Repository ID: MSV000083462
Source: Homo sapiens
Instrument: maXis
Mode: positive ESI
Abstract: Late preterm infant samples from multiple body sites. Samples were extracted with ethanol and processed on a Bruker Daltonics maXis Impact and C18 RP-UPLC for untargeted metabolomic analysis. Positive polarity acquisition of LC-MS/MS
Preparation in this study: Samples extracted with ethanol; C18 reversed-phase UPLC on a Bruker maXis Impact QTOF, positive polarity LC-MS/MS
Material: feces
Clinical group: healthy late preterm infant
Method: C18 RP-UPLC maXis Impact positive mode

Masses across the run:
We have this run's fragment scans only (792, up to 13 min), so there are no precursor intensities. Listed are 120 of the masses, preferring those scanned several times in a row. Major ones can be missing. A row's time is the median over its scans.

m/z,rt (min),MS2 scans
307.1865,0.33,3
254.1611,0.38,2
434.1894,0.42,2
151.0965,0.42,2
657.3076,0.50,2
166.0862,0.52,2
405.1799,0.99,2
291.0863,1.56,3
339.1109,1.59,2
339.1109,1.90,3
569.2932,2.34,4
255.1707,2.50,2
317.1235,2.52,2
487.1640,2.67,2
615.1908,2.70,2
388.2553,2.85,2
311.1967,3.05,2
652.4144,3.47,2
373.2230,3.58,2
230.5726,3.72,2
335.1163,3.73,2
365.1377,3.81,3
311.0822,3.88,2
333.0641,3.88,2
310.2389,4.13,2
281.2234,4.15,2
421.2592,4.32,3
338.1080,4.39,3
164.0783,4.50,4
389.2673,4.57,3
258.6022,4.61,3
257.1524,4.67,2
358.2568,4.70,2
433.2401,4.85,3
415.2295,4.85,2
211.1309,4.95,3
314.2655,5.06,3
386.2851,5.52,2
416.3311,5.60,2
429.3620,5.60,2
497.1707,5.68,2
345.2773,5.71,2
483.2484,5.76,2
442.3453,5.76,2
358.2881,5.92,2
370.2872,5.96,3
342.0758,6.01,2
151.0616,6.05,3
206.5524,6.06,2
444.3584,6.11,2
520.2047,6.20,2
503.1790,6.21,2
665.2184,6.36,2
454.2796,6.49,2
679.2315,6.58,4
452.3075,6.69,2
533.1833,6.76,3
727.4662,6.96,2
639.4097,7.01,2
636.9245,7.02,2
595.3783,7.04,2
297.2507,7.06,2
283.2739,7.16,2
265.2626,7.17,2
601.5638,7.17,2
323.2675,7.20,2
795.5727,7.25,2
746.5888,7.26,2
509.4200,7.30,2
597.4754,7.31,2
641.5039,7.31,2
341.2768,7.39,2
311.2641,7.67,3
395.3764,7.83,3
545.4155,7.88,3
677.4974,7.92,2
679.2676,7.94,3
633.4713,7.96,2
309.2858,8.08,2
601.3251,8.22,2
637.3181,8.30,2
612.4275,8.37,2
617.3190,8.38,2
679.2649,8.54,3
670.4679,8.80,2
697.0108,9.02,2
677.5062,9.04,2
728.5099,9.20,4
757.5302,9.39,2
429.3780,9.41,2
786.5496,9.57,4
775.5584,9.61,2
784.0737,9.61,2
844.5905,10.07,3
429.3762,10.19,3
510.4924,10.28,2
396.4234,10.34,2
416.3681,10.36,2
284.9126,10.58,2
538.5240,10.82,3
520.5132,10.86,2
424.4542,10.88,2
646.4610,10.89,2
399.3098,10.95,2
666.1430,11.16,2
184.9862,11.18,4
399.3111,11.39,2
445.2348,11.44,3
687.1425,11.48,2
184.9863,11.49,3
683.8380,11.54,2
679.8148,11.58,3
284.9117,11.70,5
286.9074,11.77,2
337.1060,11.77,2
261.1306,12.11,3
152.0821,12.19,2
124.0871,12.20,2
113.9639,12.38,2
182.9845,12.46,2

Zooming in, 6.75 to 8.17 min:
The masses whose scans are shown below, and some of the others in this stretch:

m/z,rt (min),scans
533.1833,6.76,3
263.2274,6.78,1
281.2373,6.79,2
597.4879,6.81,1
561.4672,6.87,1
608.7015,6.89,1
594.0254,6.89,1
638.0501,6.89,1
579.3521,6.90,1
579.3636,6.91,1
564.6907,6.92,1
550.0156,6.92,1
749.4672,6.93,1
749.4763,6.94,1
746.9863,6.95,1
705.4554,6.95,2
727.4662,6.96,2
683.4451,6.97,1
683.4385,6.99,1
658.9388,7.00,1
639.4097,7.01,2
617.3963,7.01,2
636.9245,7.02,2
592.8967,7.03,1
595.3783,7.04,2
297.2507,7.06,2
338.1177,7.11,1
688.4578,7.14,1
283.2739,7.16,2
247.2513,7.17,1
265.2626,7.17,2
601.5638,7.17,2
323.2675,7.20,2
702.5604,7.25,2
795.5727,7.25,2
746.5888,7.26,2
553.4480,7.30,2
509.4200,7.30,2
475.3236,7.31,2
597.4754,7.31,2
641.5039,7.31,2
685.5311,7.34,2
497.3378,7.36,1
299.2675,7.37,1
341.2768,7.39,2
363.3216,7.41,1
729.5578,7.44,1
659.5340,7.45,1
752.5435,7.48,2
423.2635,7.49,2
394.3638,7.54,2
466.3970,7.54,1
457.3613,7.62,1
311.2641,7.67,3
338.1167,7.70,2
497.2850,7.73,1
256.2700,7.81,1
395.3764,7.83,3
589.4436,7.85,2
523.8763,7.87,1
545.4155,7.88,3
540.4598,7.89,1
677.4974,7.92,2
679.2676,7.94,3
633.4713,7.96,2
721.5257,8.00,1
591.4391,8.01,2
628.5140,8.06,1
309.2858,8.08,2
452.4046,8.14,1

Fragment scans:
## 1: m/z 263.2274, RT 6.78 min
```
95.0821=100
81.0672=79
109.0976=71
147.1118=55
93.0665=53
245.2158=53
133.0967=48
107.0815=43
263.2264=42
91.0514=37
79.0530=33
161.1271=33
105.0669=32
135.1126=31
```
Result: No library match. No formula scored well. Neutral losses: H2O to 245.2158.

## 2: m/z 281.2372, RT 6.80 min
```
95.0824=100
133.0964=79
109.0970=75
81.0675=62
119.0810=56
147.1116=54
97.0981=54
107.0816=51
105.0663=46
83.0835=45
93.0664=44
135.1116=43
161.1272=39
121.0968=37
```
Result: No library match. No formula scored well.

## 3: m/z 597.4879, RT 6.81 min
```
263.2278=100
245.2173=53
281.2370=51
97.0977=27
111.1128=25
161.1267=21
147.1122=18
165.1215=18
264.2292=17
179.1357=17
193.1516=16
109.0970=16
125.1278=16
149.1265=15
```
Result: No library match. No formula scored well. Low-mass fragments fit 147.1122 C6H15N2O2+.

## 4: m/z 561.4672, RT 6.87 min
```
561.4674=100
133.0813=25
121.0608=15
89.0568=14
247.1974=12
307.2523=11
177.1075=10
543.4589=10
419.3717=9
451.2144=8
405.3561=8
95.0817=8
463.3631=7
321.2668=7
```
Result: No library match. No formula scored well. Neutral losses: H2O to 543.4589.

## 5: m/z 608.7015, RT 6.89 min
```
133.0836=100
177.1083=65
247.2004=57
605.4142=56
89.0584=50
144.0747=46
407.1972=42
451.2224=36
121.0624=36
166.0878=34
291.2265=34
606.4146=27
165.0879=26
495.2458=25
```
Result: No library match. No formula scored well. Low-mass fragments fit 89.0584 C4H9O2+.

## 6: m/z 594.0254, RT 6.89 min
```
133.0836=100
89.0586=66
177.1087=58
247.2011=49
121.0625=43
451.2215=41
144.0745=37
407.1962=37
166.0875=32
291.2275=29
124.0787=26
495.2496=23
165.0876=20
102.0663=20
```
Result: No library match. No formula scored well. Low-mass fragments fit 89.0586 C4H9O2+.

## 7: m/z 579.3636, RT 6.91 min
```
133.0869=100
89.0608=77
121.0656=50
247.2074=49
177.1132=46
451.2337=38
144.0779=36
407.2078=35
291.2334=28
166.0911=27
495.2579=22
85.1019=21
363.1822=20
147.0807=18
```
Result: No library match. No formula scored well. Low-mass fragments fit 89.0608 C4H9O2+, 85.1019 C6H13+.

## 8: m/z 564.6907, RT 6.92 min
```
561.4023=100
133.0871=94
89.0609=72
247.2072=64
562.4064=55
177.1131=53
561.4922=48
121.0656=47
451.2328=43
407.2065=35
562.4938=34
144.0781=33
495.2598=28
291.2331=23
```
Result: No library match. No formula scored well. Low-mass fragments fit 89.0609 C4H9O2+.

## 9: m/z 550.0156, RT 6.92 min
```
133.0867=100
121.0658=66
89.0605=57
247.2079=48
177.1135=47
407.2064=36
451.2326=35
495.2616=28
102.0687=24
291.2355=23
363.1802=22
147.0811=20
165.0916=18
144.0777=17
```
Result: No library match. No formula scored well. Low-mass fragments fit 89.0605 C4H9O2+.

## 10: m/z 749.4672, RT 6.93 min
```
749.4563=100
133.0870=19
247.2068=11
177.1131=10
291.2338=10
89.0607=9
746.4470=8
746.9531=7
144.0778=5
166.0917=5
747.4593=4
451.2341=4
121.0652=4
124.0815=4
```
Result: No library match. No formula scored well. Low-mass fragments fit 89.0607 C4H9O2+.

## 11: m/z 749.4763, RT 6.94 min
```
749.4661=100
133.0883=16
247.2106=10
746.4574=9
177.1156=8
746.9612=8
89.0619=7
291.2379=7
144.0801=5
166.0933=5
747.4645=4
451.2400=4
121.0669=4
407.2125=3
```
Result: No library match. No formula scored well.

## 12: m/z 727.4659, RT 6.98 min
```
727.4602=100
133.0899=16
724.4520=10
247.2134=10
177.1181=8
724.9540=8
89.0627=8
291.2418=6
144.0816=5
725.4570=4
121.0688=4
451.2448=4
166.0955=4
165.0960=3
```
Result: Ion formula probably C37H68NaO12+. This ion alone may not settle the call.

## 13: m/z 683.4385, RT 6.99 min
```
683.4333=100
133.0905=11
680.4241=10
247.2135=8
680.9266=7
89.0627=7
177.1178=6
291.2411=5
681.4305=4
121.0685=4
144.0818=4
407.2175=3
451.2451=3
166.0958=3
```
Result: Ion formula probably C35H64NaO11+. This scan alone may not settle the call.

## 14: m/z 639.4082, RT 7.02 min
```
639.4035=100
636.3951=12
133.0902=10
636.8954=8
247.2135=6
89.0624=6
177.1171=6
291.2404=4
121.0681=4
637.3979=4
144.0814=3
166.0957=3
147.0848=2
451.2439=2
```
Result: Ion formula probably C33H60NaO10+. This scan alone may not settle the call.

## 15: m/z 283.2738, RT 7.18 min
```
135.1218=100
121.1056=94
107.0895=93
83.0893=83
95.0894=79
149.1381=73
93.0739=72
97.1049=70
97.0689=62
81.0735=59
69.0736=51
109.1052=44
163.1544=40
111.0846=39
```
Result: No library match. No formula scored well.

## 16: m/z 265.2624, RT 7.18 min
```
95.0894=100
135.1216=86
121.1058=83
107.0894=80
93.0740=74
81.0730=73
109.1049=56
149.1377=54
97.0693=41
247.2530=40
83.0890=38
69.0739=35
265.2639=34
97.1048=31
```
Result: Ion formula probably C17H33N2+. Much of the strong signal is not assigned to this ion.

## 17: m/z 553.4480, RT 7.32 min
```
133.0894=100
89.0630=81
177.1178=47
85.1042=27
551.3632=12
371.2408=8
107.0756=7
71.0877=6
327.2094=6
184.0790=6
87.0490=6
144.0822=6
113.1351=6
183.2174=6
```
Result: Ion formula probably C28H61N2O8+. This ion alone may not settle the call. Much of the strong signal is not assigned to this ion.

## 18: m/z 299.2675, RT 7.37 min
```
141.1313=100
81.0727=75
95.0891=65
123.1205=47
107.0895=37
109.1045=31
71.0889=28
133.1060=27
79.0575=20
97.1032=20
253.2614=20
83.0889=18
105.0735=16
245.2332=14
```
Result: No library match. No formula scored well. Neutral losses: CH2O2 to 253.2614.

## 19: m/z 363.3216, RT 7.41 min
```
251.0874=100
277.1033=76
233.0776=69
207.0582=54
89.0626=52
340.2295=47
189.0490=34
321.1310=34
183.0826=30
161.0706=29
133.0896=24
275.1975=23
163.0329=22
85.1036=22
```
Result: Ion formula probably C22H44NaO2+. This ion alone may not settle the call.

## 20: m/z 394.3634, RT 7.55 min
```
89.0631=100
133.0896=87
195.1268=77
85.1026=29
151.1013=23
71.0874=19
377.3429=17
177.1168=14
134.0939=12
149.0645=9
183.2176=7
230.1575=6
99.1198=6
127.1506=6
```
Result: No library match. No formula scored well. Low-mass fragments fit 85.1026 C6H13+, 71.0874 C5H11+.

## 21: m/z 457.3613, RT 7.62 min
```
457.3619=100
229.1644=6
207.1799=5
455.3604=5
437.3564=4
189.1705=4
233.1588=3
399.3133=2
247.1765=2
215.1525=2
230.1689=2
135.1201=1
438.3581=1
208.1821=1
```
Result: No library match. No formula scored well. Neutral losses: HF to 437.3564.

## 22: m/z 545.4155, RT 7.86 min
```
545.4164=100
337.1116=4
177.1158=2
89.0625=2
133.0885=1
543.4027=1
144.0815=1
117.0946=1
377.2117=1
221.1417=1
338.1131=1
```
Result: Ion formula probably C32H58NaO5+. This ion alone may not settle the call.

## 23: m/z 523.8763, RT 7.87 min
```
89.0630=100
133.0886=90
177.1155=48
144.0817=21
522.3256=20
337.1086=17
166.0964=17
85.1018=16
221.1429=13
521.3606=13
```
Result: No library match. No formula scored well. Low-mass fragments fit 144.0817 C10H10N+, 85.1018 C6H13+.

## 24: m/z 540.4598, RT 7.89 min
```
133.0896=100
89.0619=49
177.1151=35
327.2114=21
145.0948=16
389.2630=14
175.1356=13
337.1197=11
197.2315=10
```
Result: Ion formula probably C32H62NO5+. This scan alone may not settle the call.

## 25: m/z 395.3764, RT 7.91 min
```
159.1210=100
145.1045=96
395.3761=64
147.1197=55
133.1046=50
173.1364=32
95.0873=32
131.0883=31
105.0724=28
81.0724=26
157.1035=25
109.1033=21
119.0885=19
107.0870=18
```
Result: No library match. No formula scored well. Low-mass fragments fit 107.0870 C8H11+, 95.0873 C7H11+.

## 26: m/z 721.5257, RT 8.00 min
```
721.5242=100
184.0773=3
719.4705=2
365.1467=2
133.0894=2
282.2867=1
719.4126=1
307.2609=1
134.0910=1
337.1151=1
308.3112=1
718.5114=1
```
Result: Ion formula probably C40H74NaO9+. This ion alone may not settle the call.

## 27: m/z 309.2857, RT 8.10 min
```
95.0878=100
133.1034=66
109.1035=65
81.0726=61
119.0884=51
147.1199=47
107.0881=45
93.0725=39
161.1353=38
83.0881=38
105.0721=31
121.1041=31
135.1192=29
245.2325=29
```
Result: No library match. No formula scored well.

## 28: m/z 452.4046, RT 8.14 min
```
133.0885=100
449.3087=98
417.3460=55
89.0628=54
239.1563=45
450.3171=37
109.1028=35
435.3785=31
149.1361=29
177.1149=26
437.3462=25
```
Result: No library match. No formula scored well. Neutral losses: NH3 to 435.3785. Low-mass fragments fit 109.1028 C8H13+.

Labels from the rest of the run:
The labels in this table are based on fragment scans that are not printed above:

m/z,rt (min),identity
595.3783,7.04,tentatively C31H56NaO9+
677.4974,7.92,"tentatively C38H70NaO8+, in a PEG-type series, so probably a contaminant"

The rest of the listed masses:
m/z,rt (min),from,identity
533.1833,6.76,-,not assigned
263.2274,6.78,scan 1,not assigned
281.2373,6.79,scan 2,not assigned
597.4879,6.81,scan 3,not assigned
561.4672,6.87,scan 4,not assigned
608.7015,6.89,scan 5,not assigned
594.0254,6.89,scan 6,not assigned
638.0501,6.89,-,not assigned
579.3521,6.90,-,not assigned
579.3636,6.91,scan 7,not assigned
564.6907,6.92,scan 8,not assigned
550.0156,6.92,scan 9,not assigned
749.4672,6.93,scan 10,not assigned
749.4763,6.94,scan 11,not assigned
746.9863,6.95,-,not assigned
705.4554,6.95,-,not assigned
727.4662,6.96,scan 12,tentatively C37H68NaO12+
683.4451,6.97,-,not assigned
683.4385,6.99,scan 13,tentatively C35H64NaO11+
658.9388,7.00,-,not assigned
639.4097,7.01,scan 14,tentatively C33H60NaO10+
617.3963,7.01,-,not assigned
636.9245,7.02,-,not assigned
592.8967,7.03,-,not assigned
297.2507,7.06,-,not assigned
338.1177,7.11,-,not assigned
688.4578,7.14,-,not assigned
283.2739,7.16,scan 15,not assigned
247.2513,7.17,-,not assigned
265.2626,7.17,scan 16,tentatively C17H33N2+ (the spectrum may be mixed)
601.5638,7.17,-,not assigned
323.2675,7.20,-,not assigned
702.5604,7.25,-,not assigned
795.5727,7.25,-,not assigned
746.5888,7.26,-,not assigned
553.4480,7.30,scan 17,tentatively C28H61N2O8+ (the spectrum may be mixed)
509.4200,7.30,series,"likely a PEG-type polymer or detergent, one of a series 44.026 Da apart in neutral mass"
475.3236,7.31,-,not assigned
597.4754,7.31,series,"likely a PEG-type polymer or detergent, one of a series 44.026 Da apart in neutral mass"
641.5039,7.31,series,"likely a PEG-type polymer or detergent, one of a series 44.026 Da apart in neutral mass"
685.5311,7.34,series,"likely a PEG-type polymer or detergent, one of a series 44.026 Da apart in neutral mass"
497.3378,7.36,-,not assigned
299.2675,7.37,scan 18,not assigned
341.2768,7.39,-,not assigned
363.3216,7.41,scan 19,tentatively C22H44NaO2+
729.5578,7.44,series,"likely a PEG-type polymer or detergent, one of a series 44.026 Da apart in neutral mass"
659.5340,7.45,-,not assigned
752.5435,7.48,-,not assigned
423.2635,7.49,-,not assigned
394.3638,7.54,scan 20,not assigned
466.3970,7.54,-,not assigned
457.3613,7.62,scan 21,not assigned
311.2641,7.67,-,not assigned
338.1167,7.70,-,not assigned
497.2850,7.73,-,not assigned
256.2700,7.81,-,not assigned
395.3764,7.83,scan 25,not assigned
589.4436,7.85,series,"likely a PEG-type polymer or detergent, one of a series 44.026 Da apart in neutral mass"
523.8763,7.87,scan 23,not assigned
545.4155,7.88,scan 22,"tentatively C32H58NaO5+, in a PEG-type series, so probably a contaminant"
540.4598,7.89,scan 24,tentatively C32H62NO5+
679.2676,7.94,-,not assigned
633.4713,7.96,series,"likely a PEG-type polymer or detergent, one of a series 44.026 Da apart in neutral mass"
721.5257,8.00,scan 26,"tentatively C40H74NaO9+, in a PEG-type series, so probably a contaminant"
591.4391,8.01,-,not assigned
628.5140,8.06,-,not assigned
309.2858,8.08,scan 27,not assigned
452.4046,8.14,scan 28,not assigned